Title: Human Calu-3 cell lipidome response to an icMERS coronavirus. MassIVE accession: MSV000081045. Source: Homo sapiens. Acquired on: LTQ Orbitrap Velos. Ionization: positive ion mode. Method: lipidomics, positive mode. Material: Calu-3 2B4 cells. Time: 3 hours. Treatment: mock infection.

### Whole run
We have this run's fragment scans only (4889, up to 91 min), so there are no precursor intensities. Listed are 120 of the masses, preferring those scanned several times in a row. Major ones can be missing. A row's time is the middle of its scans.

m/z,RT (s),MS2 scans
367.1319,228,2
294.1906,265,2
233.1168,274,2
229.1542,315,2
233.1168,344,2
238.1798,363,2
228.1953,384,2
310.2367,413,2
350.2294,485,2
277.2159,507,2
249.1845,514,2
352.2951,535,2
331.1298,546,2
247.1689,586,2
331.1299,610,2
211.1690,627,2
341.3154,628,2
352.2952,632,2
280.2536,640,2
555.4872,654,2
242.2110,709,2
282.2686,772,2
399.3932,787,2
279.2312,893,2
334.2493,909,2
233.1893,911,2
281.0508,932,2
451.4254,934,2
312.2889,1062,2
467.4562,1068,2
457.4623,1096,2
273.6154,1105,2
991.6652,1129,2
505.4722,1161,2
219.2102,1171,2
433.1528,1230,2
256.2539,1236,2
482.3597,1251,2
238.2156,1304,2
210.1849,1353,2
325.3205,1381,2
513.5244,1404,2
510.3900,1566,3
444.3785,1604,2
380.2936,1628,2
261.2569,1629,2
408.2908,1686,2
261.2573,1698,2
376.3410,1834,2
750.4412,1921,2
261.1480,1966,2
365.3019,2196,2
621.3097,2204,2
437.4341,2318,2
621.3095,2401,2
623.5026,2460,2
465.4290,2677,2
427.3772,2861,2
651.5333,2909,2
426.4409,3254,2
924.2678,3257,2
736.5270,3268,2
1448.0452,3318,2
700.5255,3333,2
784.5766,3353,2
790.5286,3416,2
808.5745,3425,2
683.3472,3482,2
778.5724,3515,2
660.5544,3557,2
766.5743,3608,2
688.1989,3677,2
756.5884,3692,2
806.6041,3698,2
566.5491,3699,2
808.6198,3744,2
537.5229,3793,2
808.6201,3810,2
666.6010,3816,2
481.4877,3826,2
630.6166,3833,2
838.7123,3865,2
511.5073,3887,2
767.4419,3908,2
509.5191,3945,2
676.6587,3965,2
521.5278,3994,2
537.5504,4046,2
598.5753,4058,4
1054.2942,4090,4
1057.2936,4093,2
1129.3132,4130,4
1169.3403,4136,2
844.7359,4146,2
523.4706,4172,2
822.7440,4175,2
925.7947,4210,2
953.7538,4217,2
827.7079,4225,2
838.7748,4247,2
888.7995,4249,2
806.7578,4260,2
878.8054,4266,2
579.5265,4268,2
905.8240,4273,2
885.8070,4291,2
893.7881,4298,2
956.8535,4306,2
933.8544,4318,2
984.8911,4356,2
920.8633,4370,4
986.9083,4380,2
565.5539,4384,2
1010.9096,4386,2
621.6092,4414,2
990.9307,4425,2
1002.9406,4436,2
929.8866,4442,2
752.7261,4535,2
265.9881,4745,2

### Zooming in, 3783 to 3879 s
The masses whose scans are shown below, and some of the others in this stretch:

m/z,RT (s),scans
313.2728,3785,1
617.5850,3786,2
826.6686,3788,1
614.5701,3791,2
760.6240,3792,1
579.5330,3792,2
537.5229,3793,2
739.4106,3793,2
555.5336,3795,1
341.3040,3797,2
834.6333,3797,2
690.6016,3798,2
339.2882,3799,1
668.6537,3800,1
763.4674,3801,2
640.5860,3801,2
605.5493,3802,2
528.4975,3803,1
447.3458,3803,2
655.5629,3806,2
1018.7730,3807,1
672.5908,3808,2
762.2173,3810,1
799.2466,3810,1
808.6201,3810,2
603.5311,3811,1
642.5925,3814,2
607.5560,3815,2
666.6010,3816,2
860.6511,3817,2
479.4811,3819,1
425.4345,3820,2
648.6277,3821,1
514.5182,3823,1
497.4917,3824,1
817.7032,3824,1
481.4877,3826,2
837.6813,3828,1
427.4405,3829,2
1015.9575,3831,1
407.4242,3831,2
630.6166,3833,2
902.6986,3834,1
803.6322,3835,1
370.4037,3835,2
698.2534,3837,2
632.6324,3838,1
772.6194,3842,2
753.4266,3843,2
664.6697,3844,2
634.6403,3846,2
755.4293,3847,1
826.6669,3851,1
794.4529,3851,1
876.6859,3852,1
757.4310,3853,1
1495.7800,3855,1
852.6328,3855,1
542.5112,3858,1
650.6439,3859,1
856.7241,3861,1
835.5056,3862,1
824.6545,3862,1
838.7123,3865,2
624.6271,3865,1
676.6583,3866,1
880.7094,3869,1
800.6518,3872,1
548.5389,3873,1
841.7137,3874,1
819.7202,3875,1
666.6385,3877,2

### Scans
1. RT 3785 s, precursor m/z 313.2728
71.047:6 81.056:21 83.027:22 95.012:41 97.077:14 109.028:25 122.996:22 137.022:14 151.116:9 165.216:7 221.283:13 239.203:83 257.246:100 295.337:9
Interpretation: Composition C19H37O3+; not identified further.

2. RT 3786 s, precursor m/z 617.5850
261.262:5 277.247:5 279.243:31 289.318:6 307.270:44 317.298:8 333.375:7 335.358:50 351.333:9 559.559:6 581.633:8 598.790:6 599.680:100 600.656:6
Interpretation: Tentative composition C41H77O3+. A better scan would help confirm this. Much of the strong signal is not assigned to this ion.

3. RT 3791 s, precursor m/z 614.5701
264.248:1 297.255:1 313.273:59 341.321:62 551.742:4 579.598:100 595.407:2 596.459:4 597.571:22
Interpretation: Tentative composition C37H76NO5+. Much of the strong signal is not assigned to this ion.

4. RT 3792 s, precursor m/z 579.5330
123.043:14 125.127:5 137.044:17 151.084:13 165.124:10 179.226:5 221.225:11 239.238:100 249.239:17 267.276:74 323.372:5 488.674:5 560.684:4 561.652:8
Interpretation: Tentative composition C37H71O4+.

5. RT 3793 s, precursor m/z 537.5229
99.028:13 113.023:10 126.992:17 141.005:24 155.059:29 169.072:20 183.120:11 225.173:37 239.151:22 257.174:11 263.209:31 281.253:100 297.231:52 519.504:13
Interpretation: Low-mass fragments fit 169.072 C6H9N4O2+, 113.023 C5H5O3+.

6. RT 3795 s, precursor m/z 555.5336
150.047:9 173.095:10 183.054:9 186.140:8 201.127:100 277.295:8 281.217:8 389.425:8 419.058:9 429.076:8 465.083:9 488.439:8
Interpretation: Tentative composition C35H71O4+. A better scan would help confirm this.

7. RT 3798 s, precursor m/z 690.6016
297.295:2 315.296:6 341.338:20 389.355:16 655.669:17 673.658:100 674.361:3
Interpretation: Composition C43H80NO5+; not identified further. A better scan would help confirm this. Much of the strong signal is not assigned to this ion.

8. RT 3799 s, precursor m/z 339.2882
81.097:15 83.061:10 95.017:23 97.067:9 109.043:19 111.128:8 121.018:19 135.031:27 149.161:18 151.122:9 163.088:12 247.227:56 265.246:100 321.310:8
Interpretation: Tentative composition C21H39O3+. A better scan would help confirm this. Much of the strong signal is not assigned to this ion.

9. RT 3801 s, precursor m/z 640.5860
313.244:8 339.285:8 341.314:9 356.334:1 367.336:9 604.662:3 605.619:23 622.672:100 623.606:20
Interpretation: Reads as inorganic or metal-containing ion. Confidence 0.80.

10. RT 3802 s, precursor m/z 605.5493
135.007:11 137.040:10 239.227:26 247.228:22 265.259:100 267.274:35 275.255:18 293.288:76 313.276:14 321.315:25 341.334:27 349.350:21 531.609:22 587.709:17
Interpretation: Tentative composition C39H73O4+.

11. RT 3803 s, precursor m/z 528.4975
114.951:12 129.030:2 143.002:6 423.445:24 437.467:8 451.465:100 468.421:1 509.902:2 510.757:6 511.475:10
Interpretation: Tentative composition C32H66NO4+. A better scan would help confirm this. Much of the strong signal is not assigned to this ion.

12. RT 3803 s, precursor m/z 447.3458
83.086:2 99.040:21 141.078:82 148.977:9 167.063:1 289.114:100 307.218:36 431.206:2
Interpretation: Tentative composition C28H47O4+. Much of the strong signal is not assigned to this ion.

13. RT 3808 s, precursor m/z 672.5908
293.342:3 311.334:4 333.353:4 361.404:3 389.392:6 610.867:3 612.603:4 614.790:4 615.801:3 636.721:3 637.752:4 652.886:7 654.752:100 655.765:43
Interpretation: Tentative composition C43H78NO4+. This ion alone may not settle the call.

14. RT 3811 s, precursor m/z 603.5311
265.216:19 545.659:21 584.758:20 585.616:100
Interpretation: Reads as inorganic or metal-containing ion. Confidence 0.65.

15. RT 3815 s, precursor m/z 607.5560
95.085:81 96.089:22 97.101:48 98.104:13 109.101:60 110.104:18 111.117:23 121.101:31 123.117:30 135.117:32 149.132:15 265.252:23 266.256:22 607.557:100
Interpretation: Low-mass fragments fit 149.132 C11H17+, 135.117 C10H15+, 123.117 C9H15+, 121.101 C9H13+, 111.117 C8H15+, 109.101 C8H13+, 97.101 C7H13+, 95.085 C7H11+.

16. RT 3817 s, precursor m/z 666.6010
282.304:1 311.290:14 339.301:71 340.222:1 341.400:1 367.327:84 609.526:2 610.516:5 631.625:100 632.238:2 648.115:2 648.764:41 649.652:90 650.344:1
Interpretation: Tentative composition C41H80NO5+. Much of the strong signal is not assigned to this ion.

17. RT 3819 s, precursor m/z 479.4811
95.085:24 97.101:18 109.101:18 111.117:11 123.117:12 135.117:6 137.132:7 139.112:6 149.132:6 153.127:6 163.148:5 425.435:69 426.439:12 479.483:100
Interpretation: Tentative composition C32H63O2+. Confidence 0.58.
Annotated peaks:
m/z 95.085 C7H11+
m/z 97.101 C7H13+
m/z 109.101 C8H13+
m/z 111.117 C8H15+
m/z 123.117 C9H15+
m/z 135.117 C10H15+
m/z 137.132 C10H17+
m/z 139.112 C9H15O+
m/z 149.132 C11H17+
m/z 153.127 C10H17O+
m/z 163.148 C12H19+
m/z 425.435 C28H57O2+ loss of C4H6
m/z 479.483 C32H63O2+ (precursor)

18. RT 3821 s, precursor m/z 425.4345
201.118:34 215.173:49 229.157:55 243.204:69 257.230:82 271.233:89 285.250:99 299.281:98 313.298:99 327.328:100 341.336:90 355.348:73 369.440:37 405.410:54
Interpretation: Tentative composition C28H57O2+. Much of the strong signal is not assigned to this ion.

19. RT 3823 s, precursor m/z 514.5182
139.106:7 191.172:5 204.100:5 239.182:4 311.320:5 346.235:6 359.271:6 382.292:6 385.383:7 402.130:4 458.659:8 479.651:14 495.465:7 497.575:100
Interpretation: Tentative composition C32H68NO3+. A better scan would help confirm this. Much of the strong signal is not assigned to this ion.

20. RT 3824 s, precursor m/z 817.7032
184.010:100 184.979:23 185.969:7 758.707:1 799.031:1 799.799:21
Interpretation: Tentative composition C47H96N2O6P+. What was isolated is the M+2 isotope of that ion.

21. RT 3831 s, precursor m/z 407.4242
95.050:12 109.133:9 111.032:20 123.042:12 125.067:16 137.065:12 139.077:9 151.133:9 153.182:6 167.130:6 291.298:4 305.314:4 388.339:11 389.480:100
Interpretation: Composition C28H55O+; not identified further. A better scan would help confirm this. Much of the strong signal is not assigned to this ion.

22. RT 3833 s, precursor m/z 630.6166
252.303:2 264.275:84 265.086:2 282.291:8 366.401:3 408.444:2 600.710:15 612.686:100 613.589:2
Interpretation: Composition C42H80NO2+; not identified further. A better scan would help confirm this. Much of the strong signal is not assigned to this ion.

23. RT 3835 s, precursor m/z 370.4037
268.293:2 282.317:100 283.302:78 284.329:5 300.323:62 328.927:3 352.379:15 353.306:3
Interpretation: Composition C24H52NO+; not identified further. A better scan would help confirm this.

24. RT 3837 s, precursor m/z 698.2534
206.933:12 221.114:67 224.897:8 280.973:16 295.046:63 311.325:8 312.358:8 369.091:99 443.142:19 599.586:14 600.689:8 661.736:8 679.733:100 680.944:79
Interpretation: Reads as siloxane background ion. A better scan would help confirm this. Confidence 0.93.

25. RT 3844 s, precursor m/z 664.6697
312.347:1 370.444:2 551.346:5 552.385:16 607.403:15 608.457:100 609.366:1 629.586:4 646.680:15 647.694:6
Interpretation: Reads as inorganic or metal-containing ion. A better scan would help confirm this. Confidence 0.78.

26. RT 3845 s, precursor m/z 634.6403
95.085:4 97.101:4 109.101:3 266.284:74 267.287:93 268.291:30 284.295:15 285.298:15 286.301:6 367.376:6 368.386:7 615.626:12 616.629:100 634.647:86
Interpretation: Tentative composition C42H82NO2+. What was isolated is the M+2 isotope of that ion.

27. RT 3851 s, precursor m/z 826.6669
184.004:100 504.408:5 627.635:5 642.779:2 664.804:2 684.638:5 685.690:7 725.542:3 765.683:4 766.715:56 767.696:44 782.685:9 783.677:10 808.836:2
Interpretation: Tentative composition C48H93NO7P+. This ion alone may not settle the call.

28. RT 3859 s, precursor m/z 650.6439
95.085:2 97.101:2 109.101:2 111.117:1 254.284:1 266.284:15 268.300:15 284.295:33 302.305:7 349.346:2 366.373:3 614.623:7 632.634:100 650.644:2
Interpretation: Tentatively the lipid Cer 42:1;O2 (C42H83NO3, [M+H]+). Confidence 0.67.
Annotated peaks:
m/z 266.284 C18H36N+
m/z 268.300 C18H38N+
m/z 284.295 C18H38NO+
m/z 302.305 C18H40NO2+
m/z 614.623 C42H80NO+ loss of 2 H2O
m/z 632.634 C42H82NO2+ loss of H2O
m/z 650.644 C42H84NO3+ (precursor)

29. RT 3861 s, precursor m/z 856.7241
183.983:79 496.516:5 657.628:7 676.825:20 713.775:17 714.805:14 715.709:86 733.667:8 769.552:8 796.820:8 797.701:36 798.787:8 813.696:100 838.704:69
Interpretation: Tentative composition C50H98NO9+. A better scan would help confirm this. Much of the strong signal is not assigned to this ion.

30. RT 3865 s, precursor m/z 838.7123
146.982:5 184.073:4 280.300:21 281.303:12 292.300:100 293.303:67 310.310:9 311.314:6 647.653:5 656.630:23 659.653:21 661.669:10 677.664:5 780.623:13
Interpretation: Tentatively the lipid HexCer 44:2;O2 (C50H95NO8, [M+H]+). Confidence 0.58.
Annotated peaks:
m/z 280.300 C19H38N+
m/z 292.300 C20H38N+
m/z 310.310 C20H40NO+

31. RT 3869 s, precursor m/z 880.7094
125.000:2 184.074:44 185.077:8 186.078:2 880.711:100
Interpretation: Tentatively the lipid PC O-44:4 (C52H98NO7P, [M+H]+). A better scan would help confirm this. Confidence 0.64.
Annotated peaks:
m/z 184.074 C5H15NO4P+
m/z 880.711 C52H99NO7P+ (precursor)

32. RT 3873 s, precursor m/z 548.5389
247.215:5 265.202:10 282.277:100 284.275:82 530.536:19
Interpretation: Tentative composition C36H70NO2+.

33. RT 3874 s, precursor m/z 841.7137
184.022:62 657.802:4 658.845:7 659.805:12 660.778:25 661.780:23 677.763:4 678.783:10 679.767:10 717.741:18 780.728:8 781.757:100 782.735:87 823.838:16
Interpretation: Composition C49H98N2O6P+; not identified further. A better scan would help confirm this. Much of the strong signal is not assigned to this ion.

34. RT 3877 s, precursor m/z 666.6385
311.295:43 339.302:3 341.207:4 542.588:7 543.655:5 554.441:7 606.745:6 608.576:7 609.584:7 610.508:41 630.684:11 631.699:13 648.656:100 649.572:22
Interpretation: Tentative composition C42H84NO4+. Much of the strong signal is not assigned to this ion.

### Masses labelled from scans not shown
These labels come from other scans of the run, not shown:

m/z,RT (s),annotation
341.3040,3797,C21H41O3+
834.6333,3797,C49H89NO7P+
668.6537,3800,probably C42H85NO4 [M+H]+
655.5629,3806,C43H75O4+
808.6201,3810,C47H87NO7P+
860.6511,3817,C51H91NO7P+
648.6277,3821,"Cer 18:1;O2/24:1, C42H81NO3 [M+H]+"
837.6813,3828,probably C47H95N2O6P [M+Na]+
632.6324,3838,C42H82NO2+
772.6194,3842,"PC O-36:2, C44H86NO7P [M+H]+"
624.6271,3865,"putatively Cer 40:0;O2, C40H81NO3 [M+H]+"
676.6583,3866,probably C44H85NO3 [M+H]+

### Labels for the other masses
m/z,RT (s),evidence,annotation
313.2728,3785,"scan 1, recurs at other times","probably C19H37O3+ (perhaps background, or a peak's tail)"
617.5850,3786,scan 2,tentatively C41H77O3+ (the spectrum may be mixed)
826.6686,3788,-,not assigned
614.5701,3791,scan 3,tentatively C37H76NO5+ (the spectrum may be mixed)
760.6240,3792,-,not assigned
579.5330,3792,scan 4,tentatively C37H71O4+
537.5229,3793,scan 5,not assigned
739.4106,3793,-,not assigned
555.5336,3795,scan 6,tentatively C35H71O4+
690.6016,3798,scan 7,probably C43H80NO5+ (the spectrum may be mixed)
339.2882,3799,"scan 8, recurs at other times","tentatively C21H39O3+ (the spectrum may be mixed) (perhaps background, or a peak's tail)"
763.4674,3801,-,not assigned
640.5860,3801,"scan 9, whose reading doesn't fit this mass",not assigned
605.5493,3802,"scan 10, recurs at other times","tentatively C39H73O4+ (perhaps background, or a peak's tail)"
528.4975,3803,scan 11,tentatively C32H66NO4+ (the spectrum may be mixed)
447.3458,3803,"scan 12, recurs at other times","tentatively C28H47O4+ (the spectrum may be mixed) (perhaps background, or a peak's tail)"
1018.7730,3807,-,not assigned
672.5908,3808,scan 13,tentatively C43H78NO4+
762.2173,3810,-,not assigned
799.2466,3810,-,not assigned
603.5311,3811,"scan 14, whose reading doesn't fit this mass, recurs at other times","not assigned (perhaps background, or a peak's tail)"
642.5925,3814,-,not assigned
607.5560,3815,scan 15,not assigned
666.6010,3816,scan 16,tentatively C41H80NO5+ (the spectrum may be mixed)
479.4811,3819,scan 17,tentatively C32H63O2+
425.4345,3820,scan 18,tentatively C28H57O2+ (the spectrum may be mixed)
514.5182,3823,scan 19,tentatively C32H68NO3+ (the spectrum may be mixed)
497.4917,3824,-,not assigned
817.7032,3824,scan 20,perhaps an isotope peak of C47H96N2O6P+
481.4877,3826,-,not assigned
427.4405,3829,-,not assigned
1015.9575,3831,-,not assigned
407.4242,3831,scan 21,probably C28H55O+ (the spectrum may be mixed)
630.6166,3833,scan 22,probably C42H80NO2+ (the spectrum may be mixed)
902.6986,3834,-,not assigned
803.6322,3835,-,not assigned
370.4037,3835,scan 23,probably C24H52NO+
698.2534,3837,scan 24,probably a siloxane background ion
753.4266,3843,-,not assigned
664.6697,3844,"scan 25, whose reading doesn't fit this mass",not assigned
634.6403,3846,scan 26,perhaps an isotope peak of C42H82NO2+
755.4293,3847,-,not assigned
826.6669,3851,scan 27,tentatively C48H93NO7P+
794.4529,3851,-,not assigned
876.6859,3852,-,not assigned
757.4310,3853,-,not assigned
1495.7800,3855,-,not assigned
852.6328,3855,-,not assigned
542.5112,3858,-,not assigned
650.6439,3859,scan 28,"tentatively Cer 42:1;O2, C42H83NO3 [M+H]+"
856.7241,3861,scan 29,tentatively C50H98NO9+ (the spectrum may be mixed)
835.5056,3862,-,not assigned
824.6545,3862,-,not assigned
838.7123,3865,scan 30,"tentatively HexCer 44:2;O2, C50H95NO8 [M+H]+"
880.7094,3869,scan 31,"tentatively PC O-44:4, C52H98NO7P [M+H]+"
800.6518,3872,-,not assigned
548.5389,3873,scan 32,tentatively C36H70NO2+
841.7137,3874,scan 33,probably C49H98N2O6P+ (the spectrum may be mixed)
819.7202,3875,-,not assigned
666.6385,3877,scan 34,tentatively C42H84NO4+ (the spectrum may be mixed)